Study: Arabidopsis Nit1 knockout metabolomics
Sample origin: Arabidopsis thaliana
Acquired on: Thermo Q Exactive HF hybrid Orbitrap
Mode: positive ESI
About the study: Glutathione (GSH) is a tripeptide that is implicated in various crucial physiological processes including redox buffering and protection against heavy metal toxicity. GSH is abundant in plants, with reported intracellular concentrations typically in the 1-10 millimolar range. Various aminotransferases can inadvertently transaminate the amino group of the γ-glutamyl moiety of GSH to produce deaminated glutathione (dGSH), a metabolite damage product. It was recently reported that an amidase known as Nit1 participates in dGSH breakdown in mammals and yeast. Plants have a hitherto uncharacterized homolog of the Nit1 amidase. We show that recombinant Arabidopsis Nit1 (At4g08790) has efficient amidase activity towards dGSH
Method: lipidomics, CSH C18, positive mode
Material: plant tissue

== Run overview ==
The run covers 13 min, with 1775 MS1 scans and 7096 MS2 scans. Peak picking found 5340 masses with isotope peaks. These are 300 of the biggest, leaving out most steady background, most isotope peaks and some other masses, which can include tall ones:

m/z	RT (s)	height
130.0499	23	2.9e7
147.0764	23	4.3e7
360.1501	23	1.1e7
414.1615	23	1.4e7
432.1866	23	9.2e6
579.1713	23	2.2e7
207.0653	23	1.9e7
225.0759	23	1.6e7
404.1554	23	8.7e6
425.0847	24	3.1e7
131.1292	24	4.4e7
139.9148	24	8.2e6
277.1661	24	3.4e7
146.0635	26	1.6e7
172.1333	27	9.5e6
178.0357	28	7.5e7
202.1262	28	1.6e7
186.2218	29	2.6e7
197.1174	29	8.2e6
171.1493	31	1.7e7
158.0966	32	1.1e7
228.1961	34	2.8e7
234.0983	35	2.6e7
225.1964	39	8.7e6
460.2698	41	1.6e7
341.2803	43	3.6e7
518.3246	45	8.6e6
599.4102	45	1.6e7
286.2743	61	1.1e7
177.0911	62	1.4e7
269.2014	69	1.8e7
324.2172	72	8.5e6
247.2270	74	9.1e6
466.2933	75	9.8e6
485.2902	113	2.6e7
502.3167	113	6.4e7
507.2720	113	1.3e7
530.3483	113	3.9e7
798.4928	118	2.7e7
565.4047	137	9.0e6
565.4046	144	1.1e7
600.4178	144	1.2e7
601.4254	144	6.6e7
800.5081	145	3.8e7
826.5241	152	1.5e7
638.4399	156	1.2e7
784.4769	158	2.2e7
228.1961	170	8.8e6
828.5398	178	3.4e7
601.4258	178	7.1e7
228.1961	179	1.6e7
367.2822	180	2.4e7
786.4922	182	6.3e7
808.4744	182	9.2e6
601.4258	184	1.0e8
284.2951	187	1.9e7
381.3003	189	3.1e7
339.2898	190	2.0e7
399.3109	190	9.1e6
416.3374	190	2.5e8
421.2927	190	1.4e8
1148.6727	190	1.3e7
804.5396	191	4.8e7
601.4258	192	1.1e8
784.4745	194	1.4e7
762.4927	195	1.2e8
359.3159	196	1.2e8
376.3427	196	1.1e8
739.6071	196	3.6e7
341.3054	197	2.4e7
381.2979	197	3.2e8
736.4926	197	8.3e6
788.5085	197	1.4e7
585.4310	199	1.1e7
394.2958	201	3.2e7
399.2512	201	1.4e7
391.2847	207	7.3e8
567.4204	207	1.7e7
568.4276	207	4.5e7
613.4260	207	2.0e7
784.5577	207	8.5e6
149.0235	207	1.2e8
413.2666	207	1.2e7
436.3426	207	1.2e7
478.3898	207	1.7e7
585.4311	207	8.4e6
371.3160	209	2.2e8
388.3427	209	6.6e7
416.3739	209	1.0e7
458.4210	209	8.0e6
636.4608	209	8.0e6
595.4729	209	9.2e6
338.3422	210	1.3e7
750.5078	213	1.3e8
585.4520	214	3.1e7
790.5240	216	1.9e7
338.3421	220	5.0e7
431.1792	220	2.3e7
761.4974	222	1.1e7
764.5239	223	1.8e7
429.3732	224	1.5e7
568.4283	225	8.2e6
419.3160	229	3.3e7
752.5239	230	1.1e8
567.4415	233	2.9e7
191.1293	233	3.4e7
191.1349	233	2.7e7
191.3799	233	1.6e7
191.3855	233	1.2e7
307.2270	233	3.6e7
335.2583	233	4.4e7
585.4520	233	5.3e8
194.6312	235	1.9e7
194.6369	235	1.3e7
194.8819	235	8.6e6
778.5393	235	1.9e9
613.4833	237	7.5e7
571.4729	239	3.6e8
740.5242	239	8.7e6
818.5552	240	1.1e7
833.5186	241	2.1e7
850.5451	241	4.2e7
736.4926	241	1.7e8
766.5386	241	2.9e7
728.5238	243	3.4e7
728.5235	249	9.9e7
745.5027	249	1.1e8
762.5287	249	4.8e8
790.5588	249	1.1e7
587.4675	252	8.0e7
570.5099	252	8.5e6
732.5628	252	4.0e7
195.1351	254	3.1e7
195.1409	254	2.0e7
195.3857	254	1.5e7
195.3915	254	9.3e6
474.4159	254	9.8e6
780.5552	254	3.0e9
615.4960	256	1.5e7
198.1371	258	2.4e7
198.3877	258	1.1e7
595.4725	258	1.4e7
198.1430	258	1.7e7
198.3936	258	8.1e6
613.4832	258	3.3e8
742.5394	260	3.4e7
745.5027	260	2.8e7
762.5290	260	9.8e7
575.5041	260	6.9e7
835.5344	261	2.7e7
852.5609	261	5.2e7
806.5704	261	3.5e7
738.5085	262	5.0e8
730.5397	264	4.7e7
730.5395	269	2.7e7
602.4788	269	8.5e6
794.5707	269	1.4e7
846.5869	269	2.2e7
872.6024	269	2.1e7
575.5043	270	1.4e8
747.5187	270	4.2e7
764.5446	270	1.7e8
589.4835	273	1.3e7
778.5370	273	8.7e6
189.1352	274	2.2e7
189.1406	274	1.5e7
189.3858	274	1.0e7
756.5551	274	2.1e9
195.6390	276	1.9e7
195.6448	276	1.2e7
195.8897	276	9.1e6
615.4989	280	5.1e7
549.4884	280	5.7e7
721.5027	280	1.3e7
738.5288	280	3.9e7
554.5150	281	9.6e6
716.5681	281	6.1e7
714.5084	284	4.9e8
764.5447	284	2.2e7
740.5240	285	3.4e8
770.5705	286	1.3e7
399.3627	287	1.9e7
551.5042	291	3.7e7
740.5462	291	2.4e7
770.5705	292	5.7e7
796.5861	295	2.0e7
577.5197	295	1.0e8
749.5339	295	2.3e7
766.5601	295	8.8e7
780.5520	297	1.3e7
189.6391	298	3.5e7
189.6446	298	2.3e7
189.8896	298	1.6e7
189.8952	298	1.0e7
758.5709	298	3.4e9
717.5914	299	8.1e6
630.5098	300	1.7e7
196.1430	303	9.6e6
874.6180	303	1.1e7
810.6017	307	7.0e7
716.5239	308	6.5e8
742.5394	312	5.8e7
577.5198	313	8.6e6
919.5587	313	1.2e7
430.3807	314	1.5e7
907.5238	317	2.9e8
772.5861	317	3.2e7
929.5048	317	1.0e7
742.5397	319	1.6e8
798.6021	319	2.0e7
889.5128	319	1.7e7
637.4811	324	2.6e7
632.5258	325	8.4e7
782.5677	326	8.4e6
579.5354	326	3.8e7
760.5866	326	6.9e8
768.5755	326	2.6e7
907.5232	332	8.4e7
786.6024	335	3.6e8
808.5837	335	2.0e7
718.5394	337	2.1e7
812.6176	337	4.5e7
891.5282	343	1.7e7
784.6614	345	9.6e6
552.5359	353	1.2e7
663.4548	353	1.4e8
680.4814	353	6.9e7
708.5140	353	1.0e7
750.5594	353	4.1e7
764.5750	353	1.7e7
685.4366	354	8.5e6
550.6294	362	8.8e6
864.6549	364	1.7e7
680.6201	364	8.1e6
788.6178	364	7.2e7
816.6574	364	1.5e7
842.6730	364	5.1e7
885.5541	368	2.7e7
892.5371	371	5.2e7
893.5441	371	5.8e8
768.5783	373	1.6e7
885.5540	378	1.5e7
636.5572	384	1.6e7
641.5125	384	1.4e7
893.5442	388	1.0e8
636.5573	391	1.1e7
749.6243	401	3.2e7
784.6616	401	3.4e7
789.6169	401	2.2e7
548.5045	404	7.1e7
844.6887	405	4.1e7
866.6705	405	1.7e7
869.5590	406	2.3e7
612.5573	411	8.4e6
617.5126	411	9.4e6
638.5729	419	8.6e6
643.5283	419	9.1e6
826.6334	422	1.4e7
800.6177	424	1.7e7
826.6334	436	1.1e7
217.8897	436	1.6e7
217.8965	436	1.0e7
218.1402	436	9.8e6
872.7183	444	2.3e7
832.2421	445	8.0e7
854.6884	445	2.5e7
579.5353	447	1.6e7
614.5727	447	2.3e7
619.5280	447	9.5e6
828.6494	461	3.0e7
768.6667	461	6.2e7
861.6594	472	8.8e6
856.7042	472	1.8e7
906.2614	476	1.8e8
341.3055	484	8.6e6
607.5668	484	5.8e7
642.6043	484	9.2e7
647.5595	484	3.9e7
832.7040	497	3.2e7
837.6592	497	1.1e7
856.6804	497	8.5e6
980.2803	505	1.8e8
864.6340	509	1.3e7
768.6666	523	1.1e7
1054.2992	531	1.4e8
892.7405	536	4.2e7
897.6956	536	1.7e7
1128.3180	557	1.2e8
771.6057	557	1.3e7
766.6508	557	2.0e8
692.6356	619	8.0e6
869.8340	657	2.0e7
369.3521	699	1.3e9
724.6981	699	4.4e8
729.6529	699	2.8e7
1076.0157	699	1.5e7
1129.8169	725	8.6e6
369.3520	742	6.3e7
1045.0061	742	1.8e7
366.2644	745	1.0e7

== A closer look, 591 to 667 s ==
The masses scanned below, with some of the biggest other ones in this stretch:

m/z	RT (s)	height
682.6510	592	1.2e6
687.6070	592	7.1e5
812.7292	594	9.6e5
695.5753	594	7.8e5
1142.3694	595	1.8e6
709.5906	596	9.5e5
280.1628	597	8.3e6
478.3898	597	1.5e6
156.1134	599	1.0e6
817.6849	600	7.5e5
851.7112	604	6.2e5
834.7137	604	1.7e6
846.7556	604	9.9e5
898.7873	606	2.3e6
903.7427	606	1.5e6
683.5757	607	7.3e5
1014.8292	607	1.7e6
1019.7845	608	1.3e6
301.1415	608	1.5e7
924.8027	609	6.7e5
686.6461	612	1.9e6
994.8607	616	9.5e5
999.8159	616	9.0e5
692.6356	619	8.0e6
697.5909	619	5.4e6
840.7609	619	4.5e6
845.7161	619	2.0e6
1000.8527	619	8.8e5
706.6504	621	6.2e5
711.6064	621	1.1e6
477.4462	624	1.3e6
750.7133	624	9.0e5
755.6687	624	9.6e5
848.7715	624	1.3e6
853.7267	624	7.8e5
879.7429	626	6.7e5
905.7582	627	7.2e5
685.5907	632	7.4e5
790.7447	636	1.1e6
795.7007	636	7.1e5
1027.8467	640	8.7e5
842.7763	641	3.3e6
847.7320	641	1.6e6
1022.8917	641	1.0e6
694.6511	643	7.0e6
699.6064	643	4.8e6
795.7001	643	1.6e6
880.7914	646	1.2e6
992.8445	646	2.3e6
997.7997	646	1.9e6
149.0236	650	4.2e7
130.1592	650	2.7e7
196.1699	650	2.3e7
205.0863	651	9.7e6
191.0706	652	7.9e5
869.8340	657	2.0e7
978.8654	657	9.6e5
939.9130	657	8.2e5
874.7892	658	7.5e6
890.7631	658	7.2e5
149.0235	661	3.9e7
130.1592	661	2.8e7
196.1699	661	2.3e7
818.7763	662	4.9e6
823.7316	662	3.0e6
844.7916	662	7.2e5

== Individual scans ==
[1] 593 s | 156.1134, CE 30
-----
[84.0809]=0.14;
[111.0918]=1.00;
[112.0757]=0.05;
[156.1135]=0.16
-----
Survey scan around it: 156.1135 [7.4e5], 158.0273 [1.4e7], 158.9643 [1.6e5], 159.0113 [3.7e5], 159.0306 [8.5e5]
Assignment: Likely formula C7H13N3O ([M+H]+, ion C7H14N3O+). (p = 0.71). Likely class: Carboxylic acids and derivatives.
Peak assignments:
  156.1135 C7H14N3O+ (precursor)
  112.0757 C6H10NO+ loss of CH4N2
  111.0918 C6H11N2+ loss of CH3NO
  84.0809 C5H10N+ loss of C2H4N2O

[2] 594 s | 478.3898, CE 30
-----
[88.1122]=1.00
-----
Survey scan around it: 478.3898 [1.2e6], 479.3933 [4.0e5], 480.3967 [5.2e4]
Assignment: The ion is C29H52NO4+. (p = 0.90). Likely class: Steroids and steroid derivatives.
Peak assignments:
  88.1122 C5H14N+

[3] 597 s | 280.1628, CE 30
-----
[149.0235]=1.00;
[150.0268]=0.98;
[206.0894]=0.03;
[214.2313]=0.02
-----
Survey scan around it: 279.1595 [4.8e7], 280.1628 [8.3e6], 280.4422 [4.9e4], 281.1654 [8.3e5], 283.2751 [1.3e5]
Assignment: Tentatively Dibutyl phthalate, CCCCOC(=O)c1ccccc1C(=O)OCCCC or a related isomer (C16H22O4, [M+H]+). (p = 0.57) Likely class: Benzene and substituted derivatives. What was isolated is the M+1 isotope of that ion.

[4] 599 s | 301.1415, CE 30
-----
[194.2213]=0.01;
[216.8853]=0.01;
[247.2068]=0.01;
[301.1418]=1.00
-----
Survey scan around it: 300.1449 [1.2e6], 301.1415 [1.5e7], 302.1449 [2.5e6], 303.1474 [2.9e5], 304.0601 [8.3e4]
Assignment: Ion formula probably C16H22NaO4+.

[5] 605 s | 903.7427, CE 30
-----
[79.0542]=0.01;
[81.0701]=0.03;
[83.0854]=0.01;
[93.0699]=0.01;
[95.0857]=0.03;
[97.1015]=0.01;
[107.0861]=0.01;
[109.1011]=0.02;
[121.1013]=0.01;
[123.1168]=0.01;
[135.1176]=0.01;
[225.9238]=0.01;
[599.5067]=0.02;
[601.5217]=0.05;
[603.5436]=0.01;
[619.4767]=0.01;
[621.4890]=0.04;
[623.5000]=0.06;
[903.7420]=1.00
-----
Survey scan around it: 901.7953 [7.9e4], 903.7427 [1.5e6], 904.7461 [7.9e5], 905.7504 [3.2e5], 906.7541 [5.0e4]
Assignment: Likely formula C57H100O6 ([M+Na]+, ion C57H100NaO6+). (p = 0.91). Likely class: Glycerolipids.
Peak assignments:
  903.7420 C57H100NaO6+ (precursor)
  623.5000 C39H68NaO4+
  621.4890 C41H65O4+
  601.5217 C39H69O4+
  135.1176 C10H15+
  123.1168 C9H15+
  121.1013 C9H13+
  109.1011 C8H13+
  107.0861 C8H11+
  97.1015 C7H13+
  95.0857 C7H11+
  93.0699 C7H9+
  83.0854 C6H11+
  81.0701 C6H9+
  79.0542 C6H7+

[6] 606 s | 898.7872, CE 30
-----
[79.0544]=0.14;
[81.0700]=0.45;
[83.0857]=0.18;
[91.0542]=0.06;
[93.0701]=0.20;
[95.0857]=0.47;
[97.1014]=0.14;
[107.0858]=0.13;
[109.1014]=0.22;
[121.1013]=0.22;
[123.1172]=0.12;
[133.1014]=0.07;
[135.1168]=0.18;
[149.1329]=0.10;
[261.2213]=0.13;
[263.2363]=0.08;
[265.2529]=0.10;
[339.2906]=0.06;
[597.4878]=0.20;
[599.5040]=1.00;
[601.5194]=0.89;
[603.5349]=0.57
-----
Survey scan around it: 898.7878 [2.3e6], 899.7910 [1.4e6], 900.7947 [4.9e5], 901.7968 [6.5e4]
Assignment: Elutes with scan 5, and together they fit one molecule, C57H100O6, as [M+Na]+ there and [M+NH4]+ here. Level 3: TG 54:5 | C57H100O6 | [M+NH4]+.
Peak assignments:
  603.5349 C39H71O4+
  601.5194 C39H69O4+
  599.5040 C39H67O4+
  597.4878 C39H65O4+
  339.2906 C21H39O3+
  265.2529 C18H33O+
  261.2213 C18H29O+
  149.1329 C11H17+
  135.1168 C10H15+
  133.1014 C10H13+
  123.1172 C9H15+
  121.1013 C9H13+
  109.1014 C8H13+
  107.0858 C8H11+
  97.1014 C7H13+
  95.0857 C7H11+
  93.0701 C7H9+
  91.0542 C7H7+
  83.0857 C6H11+
  81.0700 C6H9+
  79.0544 C6H7+

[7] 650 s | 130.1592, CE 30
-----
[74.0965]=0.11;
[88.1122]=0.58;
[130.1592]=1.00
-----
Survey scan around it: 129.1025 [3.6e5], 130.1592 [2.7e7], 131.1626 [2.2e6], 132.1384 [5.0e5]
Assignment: The ion is C8H20N+. (p = 1.00). Likely class: Organonitrogen compounds.
Peak assignments:
  130.1592 C8H20N+ (precursor)
  88.1122 C5H14N+ loss of C3H6
  74.0965 C4H12N+ loss of C4H8

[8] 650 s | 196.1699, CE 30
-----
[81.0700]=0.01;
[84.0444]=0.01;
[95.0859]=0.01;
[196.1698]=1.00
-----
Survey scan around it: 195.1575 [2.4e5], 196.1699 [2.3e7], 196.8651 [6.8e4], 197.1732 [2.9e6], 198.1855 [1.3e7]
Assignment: The ion is C12H22NO+. (p = 1.00).
Peak assignments:
  196.1698 C12H22NO+ (precursor)
  95.0859 C7H11+
  84.0444 C4H6NO+
  81.0700 C6H9+

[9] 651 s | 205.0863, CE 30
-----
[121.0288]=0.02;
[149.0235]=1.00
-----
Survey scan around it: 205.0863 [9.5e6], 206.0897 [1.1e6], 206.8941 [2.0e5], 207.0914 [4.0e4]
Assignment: The ion is C12H13O3+. (p = 0.96).
Peak assignments:
  149.0235 C8H5O3+ loss of C4H8

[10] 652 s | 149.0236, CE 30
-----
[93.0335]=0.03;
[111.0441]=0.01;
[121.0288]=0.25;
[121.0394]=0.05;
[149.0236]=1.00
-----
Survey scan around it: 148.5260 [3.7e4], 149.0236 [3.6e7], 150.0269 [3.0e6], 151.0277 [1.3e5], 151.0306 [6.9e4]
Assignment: The ion is C8H5O3+. (p = 1.00).
Peak assignments:
  149.0236 C8H5O3+ (precursor)
  121.0288 C7H5O2+ loss of CO
  93.0335 C6H5O+ loss of C2O2

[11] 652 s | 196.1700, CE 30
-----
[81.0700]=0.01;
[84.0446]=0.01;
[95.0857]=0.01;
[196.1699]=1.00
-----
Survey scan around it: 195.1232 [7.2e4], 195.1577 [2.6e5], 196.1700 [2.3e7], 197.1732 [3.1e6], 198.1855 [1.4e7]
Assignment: The ion is C12H22NO+. (p = 1.00).
Peak assignments:
  196.1699 C12H22NO+ (precursor)
  95.0857 C7H11+
  84.0446 C4H6NO+
  81.0700 C6H9+

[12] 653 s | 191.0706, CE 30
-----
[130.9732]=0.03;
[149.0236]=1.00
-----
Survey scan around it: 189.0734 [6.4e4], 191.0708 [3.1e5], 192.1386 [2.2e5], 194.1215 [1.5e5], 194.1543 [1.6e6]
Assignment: The ion is C11H11O3+. (p = 0.95).
Ranked candidates for C11H12O4 [M+H-H2O]+:
  2-propoxycarbonylbenzoic acid, CCCOC(=O)c1ccccc1C(=O)O: 30%
  something else: 70%
Peak assignments:
  149.0236 C8H5O3+ loss of C3H6

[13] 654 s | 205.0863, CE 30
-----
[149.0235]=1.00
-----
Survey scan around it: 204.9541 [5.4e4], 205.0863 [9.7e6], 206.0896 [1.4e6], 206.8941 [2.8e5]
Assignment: The ion is C12H13O3+. (p = 0.96).
Ranked candidates:
  4-acetyl-2-prop-2-enoxybenzaldehyde, C=CCOc1cc(C(C)=O)ccc1C=O as [M+H]+: 6%
  Monobutyl phthalate, CCCCOC(=O)c1ccccc1C(=O)O as [M+H-H2O]+: 4%
  something else: 90%
Peak assignments:
  149.0235 C8H5O3+ loss of C4H8

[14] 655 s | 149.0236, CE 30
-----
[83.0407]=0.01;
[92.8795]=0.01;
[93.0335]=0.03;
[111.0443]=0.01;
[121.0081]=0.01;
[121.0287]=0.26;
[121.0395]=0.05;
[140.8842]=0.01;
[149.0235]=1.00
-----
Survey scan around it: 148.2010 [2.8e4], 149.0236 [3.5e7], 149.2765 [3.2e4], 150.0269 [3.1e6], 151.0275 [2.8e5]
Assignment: The ion is C8H5O3+. (p = 1.00).
Peak assignments:
  149.0235 C8H5O3+ (precursor)
  121.0287 C7H5O2+ loss of CO
  93.0335 C6H5O+ loss of C2O2

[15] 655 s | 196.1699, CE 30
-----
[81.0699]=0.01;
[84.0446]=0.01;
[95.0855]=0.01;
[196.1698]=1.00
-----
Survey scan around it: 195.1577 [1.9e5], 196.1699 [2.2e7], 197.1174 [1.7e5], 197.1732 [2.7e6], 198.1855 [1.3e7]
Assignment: The ion is C12H22NO+. (p = 1.00).
Peak assignments:
  196.1698 C12H22NO+ (precursor)
  95.0855 C7H11+
  84.0446 C4H6NO+
  81.0699 C6H9+

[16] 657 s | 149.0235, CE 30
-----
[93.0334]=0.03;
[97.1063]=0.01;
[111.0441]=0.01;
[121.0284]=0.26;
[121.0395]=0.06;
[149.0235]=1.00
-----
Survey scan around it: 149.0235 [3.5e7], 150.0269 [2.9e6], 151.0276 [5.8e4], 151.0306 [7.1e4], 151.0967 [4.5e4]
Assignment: The ion is C8H5O3+. (p = 1.00).
Peak assignments:
  149.0235 C8H5O3+ (precursor)
  121.0284 C7H5O2+ loss of CO
  93.0334 C6H5O+ loss of C2O2

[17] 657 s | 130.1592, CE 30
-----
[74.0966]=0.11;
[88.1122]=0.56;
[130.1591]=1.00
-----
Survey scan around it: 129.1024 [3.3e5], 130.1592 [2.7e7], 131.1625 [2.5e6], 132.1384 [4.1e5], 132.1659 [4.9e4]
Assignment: The ion is C8H20N+. (p = 1.00). Likely class: Organonitrogen compounds.
Peak assignments:
  130.1591 C8H20N+ (precursor)
  88.1122 C5H14N+ loss of C3H6
  74.0966 C4H12N+ loss of C4H8

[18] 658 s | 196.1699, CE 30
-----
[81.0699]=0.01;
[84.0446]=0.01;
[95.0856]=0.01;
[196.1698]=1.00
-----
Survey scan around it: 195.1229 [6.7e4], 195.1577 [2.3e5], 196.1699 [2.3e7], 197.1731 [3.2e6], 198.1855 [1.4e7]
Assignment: The ion is C12H22NO+. (p = 1.00).
Peak assignments:
  196.1698 C12H22NO+ (precursor)
  95.0856 C7H11+
  84.0446 C4H6NO+
  81.0699 C6H9+

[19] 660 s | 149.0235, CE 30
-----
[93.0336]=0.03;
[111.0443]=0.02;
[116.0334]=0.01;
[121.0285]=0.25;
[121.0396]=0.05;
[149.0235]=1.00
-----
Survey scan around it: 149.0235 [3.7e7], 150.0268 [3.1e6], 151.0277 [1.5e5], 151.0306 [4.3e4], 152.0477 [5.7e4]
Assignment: The ion is C8H5O3+. (p = 1.00).
Peak assignments:
  149.0235 C8H5O3+ (precursor)
  121.0285 C7H5O2+ loss of CO
  93.0336 C6H5O+ loss of C2O2

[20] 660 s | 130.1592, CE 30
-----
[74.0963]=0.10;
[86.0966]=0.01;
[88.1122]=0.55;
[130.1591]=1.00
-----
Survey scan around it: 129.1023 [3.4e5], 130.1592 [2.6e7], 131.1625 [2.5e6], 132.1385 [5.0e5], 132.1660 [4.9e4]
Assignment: The ion is C8H20N+. (p = 1.00). Likely class: Organonitrogen compounds.
Peak assignments:
  130.1591 C8H20N+ (precursor)
  88.1122 C5H14N+ loss of C3H6
  74.0963 C4H12N+ loss of C4H8

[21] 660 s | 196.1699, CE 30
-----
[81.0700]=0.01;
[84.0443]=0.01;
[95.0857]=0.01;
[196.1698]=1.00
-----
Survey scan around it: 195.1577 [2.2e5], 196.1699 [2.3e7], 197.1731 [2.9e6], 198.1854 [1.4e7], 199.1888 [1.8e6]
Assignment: The ion is C12H22NO+. (p = 1.00).
Peak assignments:
  196.1698 C12H22NO+ (precursor)
  95.0857 C7H11+
  84.0443 C4H6NO+
  81.0700 C6H9+

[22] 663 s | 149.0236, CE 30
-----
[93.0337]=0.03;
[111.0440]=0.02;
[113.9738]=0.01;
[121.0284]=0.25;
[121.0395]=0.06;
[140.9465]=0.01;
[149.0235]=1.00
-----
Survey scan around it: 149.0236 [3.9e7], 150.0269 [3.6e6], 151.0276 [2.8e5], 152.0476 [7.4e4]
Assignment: The ion is C8H5O3+. (p = 1.00).
Peak assignments:
  149.0235 C8H5O3+ (precursor)
  121.0284 C7H5O2+ loss of CO
  93.0337 C6H5O+ loss of C2O2

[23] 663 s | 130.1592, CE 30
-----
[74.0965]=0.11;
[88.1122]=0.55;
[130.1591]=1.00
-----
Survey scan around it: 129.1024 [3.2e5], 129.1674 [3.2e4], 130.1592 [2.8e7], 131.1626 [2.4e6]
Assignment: The ion is C8H20N+. (p = 1.00). Likely class: Organonitrogen compounds.
Peak assignments:
  130.1591 C8H20N+ (precursor)
  88.1122 C5H14N+ loss of C3H6
  74.0965 C4H12N+ loss of C4H8

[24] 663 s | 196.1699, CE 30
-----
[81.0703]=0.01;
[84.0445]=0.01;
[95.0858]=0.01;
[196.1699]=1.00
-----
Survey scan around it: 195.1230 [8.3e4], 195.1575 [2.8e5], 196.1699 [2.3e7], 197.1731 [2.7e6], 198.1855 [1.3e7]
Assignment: The ion is C12H22NO+. (p = 1.00).
Peak assignments:
  196.1699 C12H22NO+ (precursor)
  95.0858 C7H11+
  84.0445 C4H6NO+
  81.0703 C6H9+

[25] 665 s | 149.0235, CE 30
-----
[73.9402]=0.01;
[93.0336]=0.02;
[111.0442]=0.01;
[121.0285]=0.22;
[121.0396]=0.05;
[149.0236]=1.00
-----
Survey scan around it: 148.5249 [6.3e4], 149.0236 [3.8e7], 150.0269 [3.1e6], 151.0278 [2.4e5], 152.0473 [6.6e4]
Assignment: The ion is C8H5O3+. (p = 1.00).
Peak assignments:
  149.0236 C8H5O3+ (precursor)
  121.0285 C7H5O2+ loss of CO
  93.0336 C6H5O+ loss of C2O2

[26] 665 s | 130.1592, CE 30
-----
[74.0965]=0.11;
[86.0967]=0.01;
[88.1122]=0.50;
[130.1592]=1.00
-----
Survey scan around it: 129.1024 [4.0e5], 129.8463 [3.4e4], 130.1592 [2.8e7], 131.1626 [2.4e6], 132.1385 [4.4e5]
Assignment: The ion is C8H20N+. (p = 1.00). Likely class: Organonitrogen compounds.
Peak assignments:
  130.1592 C8H20N+ (precursor)
  88.1122 C5H14N+ loss of C3H6
  74.0965 C4H12N+ loss of C4H8

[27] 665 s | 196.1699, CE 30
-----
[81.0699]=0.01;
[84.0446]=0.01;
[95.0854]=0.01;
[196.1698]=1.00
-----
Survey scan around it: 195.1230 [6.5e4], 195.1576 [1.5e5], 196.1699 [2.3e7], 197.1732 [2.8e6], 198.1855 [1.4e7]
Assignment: The ion is C12H22NO+. (p = 1.00).
Peak assignments:
  196.1698 C12H22NO+ (precursor)
  95.0854 C7H11+
  84.0446 C4H6NO+
  81.0699 C6H9+

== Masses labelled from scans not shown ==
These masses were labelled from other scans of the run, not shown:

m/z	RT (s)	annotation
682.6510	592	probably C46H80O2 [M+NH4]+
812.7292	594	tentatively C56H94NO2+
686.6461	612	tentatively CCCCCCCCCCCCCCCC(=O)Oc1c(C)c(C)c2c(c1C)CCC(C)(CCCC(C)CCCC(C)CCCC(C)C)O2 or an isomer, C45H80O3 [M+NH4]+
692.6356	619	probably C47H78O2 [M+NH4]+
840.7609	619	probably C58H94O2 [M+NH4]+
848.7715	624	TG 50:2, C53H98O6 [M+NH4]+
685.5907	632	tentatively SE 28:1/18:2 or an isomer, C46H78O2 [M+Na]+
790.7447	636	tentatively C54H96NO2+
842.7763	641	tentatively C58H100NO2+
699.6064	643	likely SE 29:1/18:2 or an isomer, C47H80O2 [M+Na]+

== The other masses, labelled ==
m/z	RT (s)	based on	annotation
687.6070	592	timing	probably [M+Na]+ of the molecule that gives 682.6510 (C46H80O2)
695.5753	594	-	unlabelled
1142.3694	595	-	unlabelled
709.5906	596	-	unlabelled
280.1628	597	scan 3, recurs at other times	perhaps an isotope peak of C16H23O4+ (perhaps background, or a peak's tail)
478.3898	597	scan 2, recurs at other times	C29H52NO4+ (perhaps background, or a peak's tail)
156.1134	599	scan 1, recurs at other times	probably C7H13N3O [M+H]+ (perhaps background, or a peak's tail)
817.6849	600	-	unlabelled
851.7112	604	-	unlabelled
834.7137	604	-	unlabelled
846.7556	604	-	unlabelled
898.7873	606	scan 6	TG 54:5, C57H100O6 [M+NH4]+
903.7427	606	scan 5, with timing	probably [M+Na]+ of the molecule that gives 898.7873 (TG 54:5)
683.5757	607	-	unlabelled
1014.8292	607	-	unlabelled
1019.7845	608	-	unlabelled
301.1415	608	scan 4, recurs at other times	tentatively C16H22NaO4+ (perhaps background, or a peak's tail)
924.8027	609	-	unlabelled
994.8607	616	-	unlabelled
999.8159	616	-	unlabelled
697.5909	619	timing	probably [M+Na]+ of the molecule that gives 692.6356 (C47H78O2)
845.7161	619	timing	probably [M+Na]+ of the molecule that gives 840.7609 (C58H94O2)
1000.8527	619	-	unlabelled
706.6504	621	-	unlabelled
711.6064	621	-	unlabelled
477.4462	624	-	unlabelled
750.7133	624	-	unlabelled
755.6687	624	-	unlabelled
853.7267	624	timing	probably [M+Na]+ of the molecule that gives 848.7715 (TG 50:2)
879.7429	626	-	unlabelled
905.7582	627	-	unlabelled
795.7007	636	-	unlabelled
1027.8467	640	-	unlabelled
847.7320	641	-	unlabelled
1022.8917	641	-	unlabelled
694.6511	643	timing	probably [M+NH4]+ of the molecule that gives 699.6064 (likely SE 29:1/18:2 or an isomer)
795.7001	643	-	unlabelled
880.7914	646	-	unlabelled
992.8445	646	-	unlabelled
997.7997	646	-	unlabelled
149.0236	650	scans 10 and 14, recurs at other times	C8H5O3+ (perhaps background, or a peak's tail)
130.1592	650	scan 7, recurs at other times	C8H20N+ (perhaps background, or a peak's tail)
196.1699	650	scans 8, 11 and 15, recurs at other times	C12H22NO+ (perhaps background, or a peak's tail)
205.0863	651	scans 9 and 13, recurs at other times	C12H13O3+ (perhaps background, or a peak's tail)
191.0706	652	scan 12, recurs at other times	C11H11O3+ (perhaps background, or a peak's tail)
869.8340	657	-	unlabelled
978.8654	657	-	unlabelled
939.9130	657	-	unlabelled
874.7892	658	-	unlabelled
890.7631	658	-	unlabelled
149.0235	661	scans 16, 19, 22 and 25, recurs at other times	C8H5O3+ (perhaps background, or a peak's tail)
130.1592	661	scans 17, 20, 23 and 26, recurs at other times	C8H20N+ (perhaps background, or a peak's tail)
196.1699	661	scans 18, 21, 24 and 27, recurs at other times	C12H22NO+ (perhaps background, or a peak's tail)
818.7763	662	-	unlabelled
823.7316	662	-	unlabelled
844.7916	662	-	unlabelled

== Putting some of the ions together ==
- At 592 s, 2 masses probably come from one molecule, C46H80O2: 682.6510 [M+NH4]+ and 687.6070 [M+Na]+.
- At 606 s, 2 masses probably come from one molecule, TG 54:5 (C57H100O6): 898.7873 [M+NH4]+ and 903.7427 [M+Na]+.
- At 619 s, 2 masses probably come from one molecule, C47H78O2: 692.6356 [M+NH4]+ and 697.5909 [M+Na]+.
- At 619 s, 2 masses probably come from one molecule, C58H94O2: 840.7609 [M+NH4]+ and 845.7161 [M+Na]+.
- At 624 s, 2 masses probably come from one molecule, TG 50:2 (C53H98O6): 848.7715 [M+NH4]+ and 853.7267 [M+Na]+.
- At 643 s, 2 masses probably come from one molecule, likely SE 29:1/18:2 or an isomer (C47H80O2): 699.6064 [M+Na]+ and 694.6511 [M+NH4]+.